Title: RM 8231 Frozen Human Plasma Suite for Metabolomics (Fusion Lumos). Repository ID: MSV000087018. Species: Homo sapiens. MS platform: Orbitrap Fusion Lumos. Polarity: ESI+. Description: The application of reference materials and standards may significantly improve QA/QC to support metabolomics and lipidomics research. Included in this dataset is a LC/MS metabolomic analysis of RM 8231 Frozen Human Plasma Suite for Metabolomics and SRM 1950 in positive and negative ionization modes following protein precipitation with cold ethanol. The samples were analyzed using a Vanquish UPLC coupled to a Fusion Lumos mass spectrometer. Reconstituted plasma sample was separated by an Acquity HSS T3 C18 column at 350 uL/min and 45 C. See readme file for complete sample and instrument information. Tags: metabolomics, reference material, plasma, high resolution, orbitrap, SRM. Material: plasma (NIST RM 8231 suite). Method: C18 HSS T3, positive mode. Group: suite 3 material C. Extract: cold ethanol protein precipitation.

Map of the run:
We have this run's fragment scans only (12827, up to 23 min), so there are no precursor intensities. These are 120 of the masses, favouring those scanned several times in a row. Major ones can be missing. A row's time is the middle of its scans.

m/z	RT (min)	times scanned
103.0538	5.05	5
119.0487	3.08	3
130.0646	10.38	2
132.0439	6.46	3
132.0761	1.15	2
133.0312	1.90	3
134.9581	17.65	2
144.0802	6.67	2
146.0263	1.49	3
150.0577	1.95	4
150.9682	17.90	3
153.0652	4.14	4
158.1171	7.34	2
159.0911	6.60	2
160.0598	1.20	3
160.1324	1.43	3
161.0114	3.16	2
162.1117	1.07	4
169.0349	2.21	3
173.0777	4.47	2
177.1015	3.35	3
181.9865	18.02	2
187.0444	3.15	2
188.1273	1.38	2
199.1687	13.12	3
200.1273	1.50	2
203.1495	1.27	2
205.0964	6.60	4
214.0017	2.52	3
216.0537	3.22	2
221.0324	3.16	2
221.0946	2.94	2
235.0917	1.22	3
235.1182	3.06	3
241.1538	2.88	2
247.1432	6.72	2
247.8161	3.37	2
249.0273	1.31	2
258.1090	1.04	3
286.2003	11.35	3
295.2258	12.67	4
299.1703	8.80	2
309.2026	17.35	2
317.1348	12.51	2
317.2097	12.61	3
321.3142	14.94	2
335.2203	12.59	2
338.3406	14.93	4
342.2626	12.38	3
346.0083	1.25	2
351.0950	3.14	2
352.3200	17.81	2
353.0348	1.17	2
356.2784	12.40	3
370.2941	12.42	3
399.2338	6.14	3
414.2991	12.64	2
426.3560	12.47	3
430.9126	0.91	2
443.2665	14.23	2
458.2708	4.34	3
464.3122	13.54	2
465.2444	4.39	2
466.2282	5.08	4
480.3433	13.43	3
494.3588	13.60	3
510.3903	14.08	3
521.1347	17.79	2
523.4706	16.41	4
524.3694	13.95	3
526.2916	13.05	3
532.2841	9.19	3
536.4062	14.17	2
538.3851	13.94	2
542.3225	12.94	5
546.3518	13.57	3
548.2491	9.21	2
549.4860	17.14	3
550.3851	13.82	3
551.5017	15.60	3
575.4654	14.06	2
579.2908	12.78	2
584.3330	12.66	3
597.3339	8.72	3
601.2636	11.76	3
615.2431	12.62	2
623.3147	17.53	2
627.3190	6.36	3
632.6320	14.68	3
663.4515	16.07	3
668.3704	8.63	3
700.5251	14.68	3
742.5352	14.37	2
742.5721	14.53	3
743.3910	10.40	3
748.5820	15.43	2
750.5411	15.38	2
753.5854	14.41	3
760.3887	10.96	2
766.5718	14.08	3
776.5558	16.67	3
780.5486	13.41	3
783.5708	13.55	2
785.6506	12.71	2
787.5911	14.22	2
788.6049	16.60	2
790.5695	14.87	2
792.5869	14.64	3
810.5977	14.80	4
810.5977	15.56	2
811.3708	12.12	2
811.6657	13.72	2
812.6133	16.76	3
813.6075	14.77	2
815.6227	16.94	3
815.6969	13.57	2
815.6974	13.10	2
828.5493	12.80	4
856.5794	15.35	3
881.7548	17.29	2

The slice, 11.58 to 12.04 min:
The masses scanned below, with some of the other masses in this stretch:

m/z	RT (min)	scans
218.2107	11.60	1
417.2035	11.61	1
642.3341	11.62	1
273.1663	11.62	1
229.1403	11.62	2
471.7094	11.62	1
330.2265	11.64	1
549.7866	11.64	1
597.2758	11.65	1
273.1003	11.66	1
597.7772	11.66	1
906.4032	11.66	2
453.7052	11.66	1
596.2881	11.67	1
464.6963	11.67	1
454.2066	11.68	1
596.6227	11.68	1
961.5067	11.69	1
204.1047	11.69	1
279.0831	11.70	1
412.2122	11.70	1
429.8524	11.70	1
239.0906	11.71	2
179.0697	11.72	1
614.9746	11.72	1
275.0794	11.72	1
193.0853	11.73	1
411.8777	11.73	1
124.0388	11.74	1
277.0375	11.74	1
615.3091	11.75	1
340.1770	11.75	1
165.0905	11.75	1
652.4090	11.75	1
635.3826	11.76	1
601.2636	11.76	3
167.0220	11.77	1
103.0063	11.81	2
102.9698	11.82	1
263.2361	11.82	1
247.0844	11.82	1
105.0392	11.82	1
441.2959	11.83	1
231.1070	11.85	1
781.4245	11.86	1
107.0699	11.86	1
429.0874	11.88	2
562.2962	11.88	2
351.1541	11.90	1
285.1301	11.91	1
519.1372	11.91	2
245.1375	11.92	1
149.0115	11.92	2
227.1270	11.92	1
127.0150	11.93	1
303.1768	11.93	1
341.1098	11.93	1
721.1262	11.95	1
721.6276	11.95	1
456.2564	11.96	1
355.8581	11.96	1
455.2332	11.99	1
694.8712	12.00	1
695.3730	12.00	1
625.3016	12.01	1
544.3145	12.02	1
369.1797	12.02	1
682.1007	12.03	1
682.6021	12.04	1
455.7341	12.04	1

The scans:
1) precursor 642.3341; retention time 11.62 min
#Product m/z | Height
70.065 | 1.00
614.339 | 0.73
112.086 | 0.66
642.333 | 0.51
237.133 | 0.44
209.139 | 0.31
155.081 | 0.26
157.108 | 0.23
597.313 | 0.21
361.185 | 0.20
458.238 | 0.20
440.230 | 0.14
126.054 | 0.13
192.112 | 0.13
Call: Likely formula C30H43N9O7 ([M+H]+, ion C30H44N9O7+).
Peak assignments: 642.333 C30H44N9O7+ (precursor) | 458.238 C23H32N5O5+ | 237.133 C11H17N4O2+ | 209.139 C10H17N4O+ | 192.112 C10H14N3O+ | 157.108 C6H13N4O+ | 155.081 C7H11N2O2+ | 126.054 C6H8NO2+ | 112.086 C5H10N3+ | 70.065 C4H8N+

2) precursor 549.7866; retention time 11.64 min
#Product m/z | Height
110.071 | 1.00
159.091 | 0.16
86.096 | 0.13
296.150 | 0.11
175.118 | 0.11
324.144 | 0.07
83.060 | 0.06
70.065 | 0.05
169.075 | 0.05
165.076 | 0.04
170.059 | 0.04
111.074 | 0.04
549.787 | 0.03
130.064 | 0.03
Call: Low-mass fragments fit 159.091 C10H11N2+, 110.071 C5H8N3+, 86.096 C5H12N+, 83.060 C4H7N2+, 70.065 C4H8N+. Commonly read as 159.091 (tryptophan immonium), 110.071 (histidine immonium), though other structures fit.

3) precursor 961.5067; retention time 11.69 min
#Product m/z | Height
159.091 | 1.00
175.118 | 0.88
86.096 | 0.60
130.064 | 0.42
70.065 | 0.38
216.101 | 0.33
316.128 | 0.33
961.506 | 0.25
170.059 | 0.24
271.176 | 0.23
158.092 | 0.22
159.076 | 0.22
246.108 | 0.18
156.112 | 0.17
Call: Likely formula C43H68N12O13 ([M+H]+, ion C43H69N12O13+). Class: Polypeptides.
Peak assignments: 961.506 C43H69N12O13+ (precursor) | 316.128 C17H14N7+ | 216.101 C13H14NO2+ | 175.118 C6H15N4O2+ | 170.059 C11H8NO+ | 159.091 C10H11N2+ | 159.076 C6H11N2O3+ | 158.092 C6H12N3O2+ | 156.112 C7H14N3O+ | 130.064 C9H8N+ | 86.096 C5H12N+ | 70.065 C4H8N+

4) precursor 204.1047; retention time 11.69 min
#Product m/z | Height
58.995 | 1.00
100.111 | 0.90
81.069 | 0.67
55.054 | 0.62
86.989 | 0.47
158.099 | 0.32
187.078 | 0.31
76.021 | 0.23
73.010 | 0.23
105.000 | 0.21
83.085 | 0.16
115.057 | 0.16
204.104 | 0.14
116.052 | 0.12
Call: The ion is C9H18NO2S+. Class: Carboxylic acids and derivatives.
Peak assignments: 204.104 C9H18NO2S+ (precursor) | 187.078 C9H15O2S+ | 158.099 C8H16NS+ | 116.052 C5H10NS+ | 115.057 C6H11S+ | 105.000 C3H5O2S+ | 100.111 C6H14N+ | 86.989 C3H3OS+ | 83.085 C6H11+ | 81.069 C6H9+ | 76.021 C2H6NS+ | 73.010 C3H5S+ | 58.995 C2H3S+ | 55.054 C4H7+

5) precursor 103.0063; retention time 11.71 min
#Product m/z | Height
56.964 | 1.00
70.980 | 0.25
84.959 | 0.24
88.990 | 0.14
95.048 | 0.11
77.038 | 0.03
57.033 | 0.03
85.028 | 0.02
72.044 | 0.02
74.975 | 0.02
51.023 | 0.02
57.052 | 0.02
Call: Likely inorganic or metal-containing ion.

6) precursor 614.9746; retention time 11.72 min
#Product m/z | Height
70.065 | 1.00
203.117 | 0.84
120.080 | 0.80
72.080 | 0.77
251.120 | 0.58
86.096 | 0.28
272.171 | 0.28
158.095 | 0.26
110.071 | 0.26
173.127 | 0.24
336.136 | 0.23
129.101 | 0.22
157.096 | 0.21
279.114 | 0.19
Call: Low-mass fragments fit 173.127 C8H17N2O2+, 158.095 C11H12N+, 157.096 C7H13N2O2+, 129.101 C6H13N2O+, 120.080 C8H10N+, 110.071 C5H8N3+, 86.096 C5H12N+, 72.080 C4H10N+, 70.065 C4H8N+. Commonly read as 120.080 (phenylalanine immonium), 110.071 (histidine immonium), 86.096 (leucine or isoleucine immonium), though other structures fit.

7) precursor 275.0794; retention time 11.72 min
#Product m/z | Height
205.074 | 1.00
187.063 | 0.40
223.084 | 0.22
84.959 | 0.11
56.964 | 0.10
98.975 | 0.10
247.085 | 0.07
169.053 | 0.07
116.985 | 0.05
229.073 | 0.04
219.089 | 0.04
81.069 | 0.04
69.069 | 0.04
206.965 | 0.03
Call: Reads as calcium adduct ion (CaC10H19O6+).

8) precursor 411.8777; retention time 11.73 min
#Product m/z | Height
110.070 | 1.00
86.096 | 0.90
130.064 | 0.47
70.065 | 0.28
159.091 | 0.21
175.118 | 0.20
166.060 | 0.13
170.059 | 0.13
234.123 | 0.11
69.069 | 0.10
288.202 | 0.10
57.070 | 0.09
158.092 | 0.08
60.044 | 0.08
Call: Low-mass fragments fit 159.091 C10H11N2+, 130.064 C9H8N+, 110.070 C5H8N3+, 86.096 C5H12N+, 70.065 C4H8N+, 69.069 C5H9+, 60.044 C2H6NO+, 57.070 C4H9+. Commonly read as 159.091 (tryptophan immonium), 130.064 (indole methylene), 110.070 (histidine immonium), though other structures fit.

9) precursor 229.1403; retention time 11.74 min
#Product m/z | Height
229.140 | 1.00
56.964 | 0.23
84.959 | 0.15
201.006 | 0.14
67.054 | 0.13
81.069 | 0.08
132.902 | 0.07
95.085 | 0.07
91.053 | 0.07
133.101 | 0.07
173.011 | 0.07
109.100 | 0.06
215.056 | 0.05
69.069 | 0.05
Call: Ion formula probably C10H22NaO4+.

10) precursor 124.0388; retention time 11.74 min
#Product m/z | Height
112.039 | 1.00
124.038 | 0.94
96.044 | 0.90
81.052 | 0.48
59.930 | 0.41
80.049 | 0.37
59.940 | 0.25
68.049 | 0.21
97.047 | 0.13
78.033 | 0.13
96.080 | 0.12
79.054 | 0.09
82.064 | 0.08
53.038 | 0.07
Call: Likely formula C6H5NO2 ([M+H]+, ion C6H6NO2+).
Peak assignments: 124.038 C6H6NO2+ (precursor) | 96.044 C5H6NO+ | 80.049 C5H6N+ | 78.033 C5H4N+ | 68.049 C4H6N+ | 53.038 C4H5+
Candidates for C6H5NO2 [M+H]+, with the chance of each: nicotinic acid, O=C(O)c1cccnc1 22% | 5-hydroxypyridine-2-carbaldehyde, O=Cc1ccc(O)cn1 11% | none of these 67%

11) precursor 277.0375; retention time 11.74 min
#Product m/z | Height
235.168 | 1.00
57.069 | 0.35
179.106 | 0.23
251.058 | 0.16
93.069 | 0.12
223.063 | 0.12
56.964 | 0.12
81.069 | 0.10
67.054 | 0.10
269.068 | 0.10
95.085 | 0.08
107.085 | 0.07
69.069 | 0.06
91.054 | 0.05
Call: Reads as calcium adduct ion (CaC12H13O5+).

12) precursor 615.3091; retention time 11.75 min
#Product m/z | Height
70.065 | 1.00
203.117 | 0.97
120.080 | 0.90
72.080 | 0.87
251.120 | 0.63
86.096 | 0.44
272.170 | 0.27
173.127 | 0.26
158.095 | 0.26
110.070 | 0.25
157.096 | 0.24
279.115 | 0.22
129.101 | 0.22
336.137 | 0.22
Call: Low-mass fragments fit 173.127 C8H17N2O2+, 158.095 C11H12N+, 157.096 C7H13N2O2+, 129.101 C6H13N2O+, 120.080 C8H10N+, 110.070 C5H8N3+, 86.096 C5H12N+, 72.080 C4H10N+, 70.065 C4H8N+. Commonly read as 120.080 (phenylalanine immonium), 110.070 (histidine immonium), 86.096 (leucine or isoleucine immonium), though other structures fit.

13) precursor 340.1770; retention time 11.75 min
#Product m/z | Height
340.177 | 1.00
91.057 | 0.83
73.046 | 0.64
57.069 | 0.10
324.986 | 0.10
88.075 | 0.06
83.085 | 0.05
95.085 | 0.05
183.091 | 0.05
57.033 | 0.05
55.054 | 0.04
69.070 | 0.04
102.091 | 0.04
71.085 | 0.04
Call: Likely metal adduct ion.

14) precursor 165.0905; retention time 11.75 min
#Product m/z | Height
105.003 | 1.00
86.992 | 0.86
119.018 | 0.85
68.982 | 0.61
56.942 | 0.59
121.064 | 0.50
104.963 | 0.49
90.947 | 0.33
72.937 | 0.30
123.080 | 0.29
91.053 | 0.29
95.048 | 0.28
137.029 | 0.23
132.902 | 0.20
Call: Ion formula probably C10H13O2+. A better scan would help confirm this. Some main peaks are unassigned, so the spectrum may be mixed.

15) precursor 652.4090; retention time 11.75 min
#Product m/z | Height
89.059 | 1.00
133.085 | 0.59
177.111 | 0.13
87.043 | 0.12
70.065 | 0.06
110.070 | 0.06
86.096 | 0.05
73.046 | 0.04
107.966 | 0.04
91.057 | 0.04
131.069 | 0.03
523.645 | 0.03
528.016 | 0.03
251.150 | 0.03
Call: [M+NH4]+ of C28H58O15, probably HO-PEG14-OH, OCCOCCOCCOCCOCCOCCOCCOCCOCCOCCOCCOCCOCCOCCO. Class: Organooxygen compounds.
Peak assignments: 177.111 C8H17O4+ from *CCOCCOCCOCCO | 133.085 C6H13O3+ from *CCOCCOCCO | 89.059 C4H9O2+ from *CCOCCO | 87.043 C4H7O2+
Candidates for C28H58O15 [M+NH4]+, with the chance of each: HO-PEG14-OH, OCCOCCOCCOCCOCCOCCOCCOCCOCCOCCOCCOCCOCCOCCO 84% | none of these 16%

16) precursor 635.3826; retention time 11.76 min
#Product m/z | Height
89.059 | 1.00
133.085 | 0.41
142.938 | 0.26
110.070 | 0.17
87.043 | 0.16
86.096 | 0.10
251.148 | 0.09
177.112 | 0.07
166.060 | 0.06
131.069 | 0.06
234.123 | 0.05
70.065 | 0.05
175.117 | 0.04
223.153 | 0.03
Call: Appears at about the same time as scan 15, and together they fit one molecule, C28H58O15, as [M+NH4]+ there and [M+H]+ here. [M+H]+ of C28H58O15, probably HO-PEG14-OH, OCCOCCOCCOCCOCCOCCOCCOCCOCCOCCOCCOCCOCCOCCO. Class: Organooxygen compounds.
Peak assignments: 177.112 C8H17O4+ from *CCOCCOCCOCCO | 133.085 C6H13O3+ from *CCOCCOCCO | 131.069 C6H11O3+ | 89.059 C4H9O2+ from *CCOCCO | 87.043 C4H7O2+
Candidates for C28H58O15 [M+H]+, with the chance of each: HO-PEG14-OH, OCCOCCOCCOCCOCCOCCOCCOCCOCCOCCOCCOCCOCCOCCO 78% | none of these 22%

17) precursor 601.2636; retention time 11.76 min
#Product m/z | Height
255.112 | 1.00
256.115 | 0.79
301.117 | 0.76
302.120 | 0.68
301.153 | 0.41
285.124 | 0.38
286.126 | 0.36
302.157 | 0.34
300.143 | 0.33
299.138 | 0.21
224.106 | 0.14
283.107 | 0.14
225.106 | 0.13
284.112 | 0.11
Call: Ion formula probably C33H37N4O7+.
Peak assignments: 302.157 C14H24NO6+ | 302.120 C11H18N4O6+• | 301.153 C17H21N2O3+ | 301.117 C16H17N2O4+ | 300.143 C14H22NO6+ | 285.124 C19H15N3+• | 284.112 C13H18NO6+ | 256.115 C10H16N4O4+• | 255.112 C15H15N2O2+ | 225.106 C7H17N2O6+ | 224.106 C15H14NO+

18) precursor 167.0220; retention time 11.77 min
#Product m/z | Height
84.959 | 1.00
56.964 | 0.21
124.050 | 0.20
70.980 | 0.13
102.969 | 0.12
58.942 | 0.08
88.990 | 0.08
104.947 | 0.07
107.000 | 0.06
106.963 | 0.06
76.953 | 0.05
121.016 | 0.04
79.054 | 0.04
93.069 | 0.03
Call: Likely inorganic or metal-containing ion.

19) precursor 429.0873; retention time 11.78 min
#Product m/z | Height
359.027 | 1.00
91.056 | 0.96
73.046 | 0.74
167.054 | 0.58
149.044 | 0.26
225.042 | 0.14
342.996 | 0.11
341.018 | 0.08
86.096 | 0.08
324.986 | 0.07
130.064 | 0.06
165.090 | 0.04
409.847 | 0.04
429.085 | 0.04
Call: Likely siloxane background ion.

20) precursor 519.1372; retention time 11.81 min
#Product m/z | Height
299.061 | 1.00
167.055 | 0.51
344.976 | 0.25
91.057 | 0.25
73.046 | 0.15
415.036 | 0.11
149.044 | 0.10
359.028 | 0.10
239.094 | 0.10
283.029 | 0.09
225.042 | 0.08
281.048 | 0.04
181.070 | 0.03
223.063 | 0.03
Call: Likely siloxane background ion.

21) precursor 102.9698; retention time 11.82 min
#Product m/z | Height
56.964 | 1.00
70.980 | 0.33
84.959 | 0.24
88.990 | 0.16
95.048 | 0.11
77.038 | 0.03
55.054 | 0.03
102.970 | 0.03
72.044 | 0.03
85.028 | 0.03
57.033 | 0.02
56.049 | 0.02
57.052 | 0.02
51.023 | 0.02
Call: Reads as calcium adduct ion (CaCH3O3+).

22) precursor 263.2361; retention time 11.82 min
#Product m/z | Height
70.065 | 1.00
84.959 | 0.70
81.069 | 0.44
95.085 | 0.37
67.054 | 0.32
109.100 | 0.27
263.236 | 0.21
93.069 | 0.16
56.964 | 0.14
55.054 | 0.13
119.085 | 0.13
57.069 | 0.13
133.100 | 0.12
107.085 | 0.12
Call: Low-mass fragments fit 133.100 C10H13+, 119.085 C9H11+, 109.100 C8H13+, 107.085 C8H11+, 95.085 C7H11+, 93.069 C7H9+, 81.069 C6H9+, 67.054 C5H7+, 57.069 C4H9+, 55.054 C4H7+.

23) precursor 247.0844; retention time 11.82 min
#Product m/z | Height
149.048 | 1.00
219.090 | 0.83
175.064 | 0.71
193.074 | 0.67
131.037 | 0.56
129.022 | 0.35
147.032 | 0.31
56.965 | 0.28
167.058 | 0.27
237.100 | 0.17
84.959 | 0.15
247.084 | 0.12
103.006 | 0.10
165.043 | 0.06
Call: Reads as calcium adduct ion (CaC9H19O5+).

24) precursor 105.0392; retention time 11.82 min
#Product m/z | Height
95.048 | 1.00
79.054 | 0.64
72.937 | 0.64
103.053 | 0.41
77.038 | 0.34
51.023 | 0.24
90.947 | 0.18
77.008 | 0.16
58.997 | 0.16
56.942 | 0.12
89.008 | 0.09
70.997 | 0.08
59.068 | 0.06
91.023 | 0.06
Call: Mass differences fit C2H4 to 77.008, C2H6O to 58.997.

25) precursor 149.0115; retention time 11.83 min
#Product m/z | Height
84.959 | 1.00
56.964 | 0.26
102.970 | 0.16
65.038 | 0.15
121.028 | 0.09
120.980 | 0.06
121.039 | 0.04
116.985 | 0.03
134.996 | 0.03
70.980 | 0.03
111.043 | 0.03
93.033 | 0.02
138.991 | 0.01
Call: Reads as calcium adduct ion (CaC3H9O4+). A better scan would help confirm this.

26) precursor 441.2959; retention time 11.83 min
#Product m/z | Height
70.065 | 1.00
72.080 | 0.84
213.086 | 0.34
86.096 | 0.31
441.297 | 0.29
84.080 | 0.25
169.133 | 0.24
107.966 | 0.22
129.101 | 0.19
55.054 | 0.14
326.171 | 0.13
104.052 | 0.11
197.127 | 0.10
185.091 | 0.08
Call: Low-mass fragments fit 169.133 C9H17N2O+, 129.101 C6H13N2O+, 86.096 C5H12N+, 84.080 C5H10N+, 72.080 C4H10N+, 70.065 C4H8N+, 55.054 C4H7+. Commonly read as 86.096 (leucine or isoleucine immonium), 84.080 (lysine or pipecolate immonium), 70.065 (proline immonium), though other structures fit.

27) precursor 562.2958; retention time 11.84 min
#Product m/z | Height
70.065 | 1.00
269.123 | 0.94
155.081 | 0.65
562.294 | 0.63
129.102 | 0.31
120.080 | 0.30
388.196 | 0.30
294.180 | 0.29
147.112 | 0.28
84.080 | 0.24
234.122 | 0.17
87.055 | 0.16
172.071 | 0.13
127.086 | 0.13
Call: Likely formula C26H39N7O7 ([M+H]+, ion C26H40N7O7+). Class: Polypeptides.
Peak assignments: 562.294 C26H40N7O7+ (precursor) | 388.196 C19H26N5O4+ | 294.180 C15H24N3O3+ | 269.123 C11H17N4O4+ | 234.122 C12H16N3O2+ | 172.071 C6H10N3O3+ | 155.081 C7H11N2O2+ | 147.112 C6H15N2O2+ | 129.102 C6H13N2O+ | 127.086 C6H11N2O+ | 120.080 C8H10N+ | 87.055 C3H7N2O+ | 84.080 C5H10N+ | 70.065 C4H8N+
Candidates for C26H39N7O7 [M+H]+, with the chance of each: NCCCCC(NC(=O)C(Cc1ccccc1)NC(=O)C(CC(N)=O)NC(=O)CNC(=O)C1CCCN1)C(=O)O (in silico) 22% | none of these 78%

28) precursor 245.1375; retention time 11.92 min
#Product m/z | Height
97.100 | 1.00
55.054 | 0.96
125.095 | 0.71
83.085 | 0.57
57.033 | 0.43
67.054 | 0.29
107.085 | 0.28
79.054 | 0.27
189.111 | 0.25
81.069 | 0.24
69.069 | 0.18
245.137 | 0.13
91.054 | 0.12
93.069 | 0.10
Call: The ion is C12H21O5+.
Peak assignments: 245.137 C12H21O5+ (precursor) | 189.111 C9H17O4+ | 125.095 C8H13O+ | 107.085 C8H11+ | 97.100 C7H13+ | 93.069 C7H9+ | 91.054 C7H7+ | 83.085 C6H11+ | 81.069 C6H9+ | 79.054 C6H7+ | 69.069 C5H9+ | 67.054 C5H7+ | 57.033 C3H5O+ | 55.054 C4H7+

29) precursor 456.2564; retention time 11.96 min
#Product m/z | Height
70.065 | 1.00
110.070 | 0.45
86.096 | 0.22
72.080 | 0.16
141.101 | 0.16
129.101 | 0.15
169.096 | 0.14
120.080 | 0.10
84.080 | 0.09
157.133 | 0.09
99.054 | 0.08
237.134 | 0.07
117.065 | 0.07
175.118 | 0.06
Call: Low-mass fragments fit 169.096 C8H13N2O2+, 157.133 C8H17N2O+, 141.101 C7H13N2O+, 129.101 C6H13N2O+, 120.080 C8H10N+, 117.065 C4H9N2O2+, 110.070 C5H8N3+, 99.054 C4H7N2O+, 86.096 C5H12N+, 84.080 C5H10N+, 72.080 C4H10N+, 70.065 C4H8N+. Commonly read as 110.070 (histidine immonium), 86.096 (leucine or isoleucine immonium), 70.065 (proline immonium), though other structures fit.

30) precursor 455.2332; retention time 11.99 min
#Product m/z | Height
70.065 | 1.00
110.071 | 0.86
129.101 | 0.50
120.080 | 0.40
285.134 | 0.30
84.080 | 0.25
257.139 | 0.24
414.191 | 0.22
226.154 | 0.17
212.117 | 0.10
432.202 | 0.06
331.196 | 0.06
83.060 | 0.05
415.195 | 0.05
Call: Low-mass fragments fit 129.101 C6H13N2O+, 120.080 C8H10N+, 110.071 C5H8N3+, 84.080 C5H10N+, 83.060 C4H7N2+, 70.065 C4H8N+. Commonly read as 120.080 (phenylalanine immonium), 110.071 (histidine immonium), 84.080 (lysine or pipecolate immonium), though other structures fit. Candidate ion formulas, none certain: C17H35N4O10+, score 0.14.

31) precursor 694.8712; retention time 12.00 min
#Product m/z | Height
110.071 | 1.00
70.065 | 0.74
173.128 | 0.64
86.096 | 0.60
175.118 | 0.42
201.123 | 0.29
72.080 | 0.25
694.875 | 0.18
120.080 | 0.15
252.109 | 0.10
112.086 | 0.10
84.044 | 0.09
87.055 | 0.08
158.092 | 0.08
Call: Low-mass fragments fit 173.128 C8H17N2O2+, 120.080 C8H10N+, 112.086 C5H10N3+, 110.071 C5H8N3+, 87.055 C3H7N2O+, 86.096 C5H12N+, 84.044 C4H6NO+, 72.080 C4H10N+, 70.065 C4H8N+. Commonly read as 120.080 (phenylalanine immonium), 110.071 (histidine immonium), 86.096 (leucine or isoleucine immonium), though other structures fit.

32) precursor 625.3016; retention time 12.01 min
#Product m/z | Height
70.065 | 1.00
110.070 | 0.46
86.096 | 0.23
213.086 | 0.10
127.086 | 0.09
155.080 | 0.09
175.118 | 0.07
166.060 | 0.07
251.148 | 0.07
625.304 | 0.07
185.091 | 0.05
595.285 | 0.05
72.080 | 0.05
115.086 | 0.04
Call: Ion formula probably C36H41N4O6+. This spectrum alone may not be enough to confirm it.
Peak assignments: 625.304 C36H41N4O6+ (precursor) | 251.148 C12H19N4O2+ | 213.086 C9H13N2O4+ | 185.091 C8H13N2O3+ | 175.118 C6H15N4O2+ | 166.060 C7H8N3O2+ | 155.080 C7H11N2O2+ | 127.086 C6H11N2O+ | 115.086 C5H11N2O+ | 110.070 C5H8N3+ | 86.096 C5H12N+ | 72.080 C4H10N+ | 70.065 C4H8N+

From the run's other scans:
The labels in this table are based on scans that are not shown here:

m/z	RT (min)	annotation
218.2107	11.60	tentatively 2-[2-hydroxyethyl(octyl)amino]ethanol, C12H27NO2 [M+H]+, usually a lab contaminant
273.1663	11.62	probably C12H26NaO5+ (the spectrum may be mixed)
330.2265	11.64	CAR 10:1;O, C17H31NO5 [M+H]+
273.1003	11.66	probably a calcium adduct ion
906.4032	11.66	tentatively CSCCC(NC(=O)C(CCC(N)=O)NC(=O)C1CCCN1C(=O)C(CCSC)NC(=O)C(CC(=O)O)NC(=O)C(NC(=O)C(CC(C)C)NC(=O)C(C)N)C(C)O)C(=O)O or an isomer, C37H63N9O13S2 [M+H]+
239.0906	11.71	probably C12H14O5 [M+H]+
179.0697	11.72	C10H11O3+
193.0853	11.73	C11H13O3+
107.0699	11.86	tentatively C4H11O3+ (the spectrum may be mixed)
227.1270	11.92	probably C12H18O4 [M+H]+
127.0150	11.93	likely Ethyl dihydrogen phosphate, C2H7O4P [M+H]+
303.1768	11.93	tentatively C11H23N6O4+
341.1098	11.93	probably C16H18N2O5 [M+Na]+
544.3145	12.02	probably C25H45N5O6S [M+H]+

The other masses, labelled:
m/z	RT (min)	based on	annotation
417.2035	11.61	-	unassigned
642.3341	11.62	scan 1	probably C30H43N9O7 [M+H]+
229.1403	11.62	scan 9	tentatively C10H22NaO4+
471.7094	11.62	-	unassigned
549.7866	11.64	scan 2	unassigned
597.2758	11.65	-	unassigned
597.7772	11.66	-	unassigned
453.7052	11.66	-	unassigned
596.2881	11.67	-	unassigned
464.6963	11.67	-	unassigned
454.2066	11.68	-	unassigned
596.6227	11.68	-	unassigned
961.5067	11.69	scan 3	probably C43H68N12O13 [M+H]+
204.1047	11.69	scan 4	C9H18NO2S+
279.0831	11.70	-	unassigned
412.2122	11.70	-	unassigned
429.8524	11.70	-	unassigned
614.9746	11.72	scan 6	unassigned
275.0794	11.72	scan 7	probably a calcium adduct ion
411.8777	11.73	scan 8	unassigned
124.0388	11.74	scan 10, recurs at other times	probably C6H5NO2 [M+H]+ (perhaps background, or a peak's tail)
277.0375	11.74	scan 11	probably a calcium adduct ion
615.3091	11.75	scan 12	unassigned
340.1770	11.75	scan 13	probably a metal adduct ion
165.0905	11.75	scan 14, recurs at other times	tentatively C10H13O2+ (the spectrum may be mixed) (perhaps background, or a peak's tail)
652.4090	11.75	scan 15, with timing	probably [M+NH4]+ of the molecule that gives 635.3826 (likely HO-PEG14-OH), usually a lab contaminant
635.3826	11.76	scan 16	likely HO-PEG14-OH, C28H58O15 [M+H]+, usually a lab contaminant
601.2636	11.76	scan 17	tentatively C33H37N4O7+
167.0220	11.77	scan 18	probably an inorganic or metal-containing ion
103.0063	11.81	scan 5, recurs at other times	probably an inorganic or metal-containing ion (perhaps background, or a peak's tail)
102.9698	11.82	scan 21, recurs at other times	probably a calcium adduct ion (perhaps background, or a peak's tail)
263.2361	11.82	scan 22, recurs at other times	unassigned (perhaps background, or a peak's tail)
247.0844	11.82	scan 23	probably a calcium adduct ion
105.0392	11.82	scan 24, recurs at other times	unassigned (perhaps background, or a peak's tail)
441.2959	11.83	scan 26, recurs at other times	unassigned (perhaps background, or a peak's tail)
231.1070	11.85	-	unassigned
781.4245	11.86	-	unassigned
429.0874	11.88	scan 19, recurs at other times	probably a siloxane background ion (perhaps background, or a peak's tail)
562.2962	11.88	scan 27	probably C26H39N7O7 [M+H]+
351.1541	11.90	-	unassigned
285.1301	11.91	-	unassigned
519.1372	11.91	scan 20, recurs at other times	probably a siloxane background ion (perhaps background, or a peak's tail)
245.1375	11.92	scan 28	C12H21O5+
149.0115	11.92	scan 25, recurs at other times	probably a calcium adduct ion (perhaps background, or a peak's tail)
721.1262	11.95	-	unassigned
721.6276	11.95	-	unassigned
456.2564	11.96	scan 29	unassigned
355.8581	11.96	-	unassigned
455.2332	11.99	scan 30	unassigned
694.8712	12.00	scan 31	unassigned
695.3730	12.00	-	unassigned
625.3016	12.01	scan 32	tentatively C36H41N4O6+
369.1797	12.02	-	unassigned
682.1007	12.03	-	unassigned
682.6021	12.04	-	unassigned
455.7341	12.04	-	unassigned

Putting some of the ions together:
- At 11.76 min, 2 masses probably come from one molecule, likely HO-PEG14-OH (C28H58O15), usually a lab contaminant: 635.3826 [M+H]+ and 652.4090 [M+NH4]+.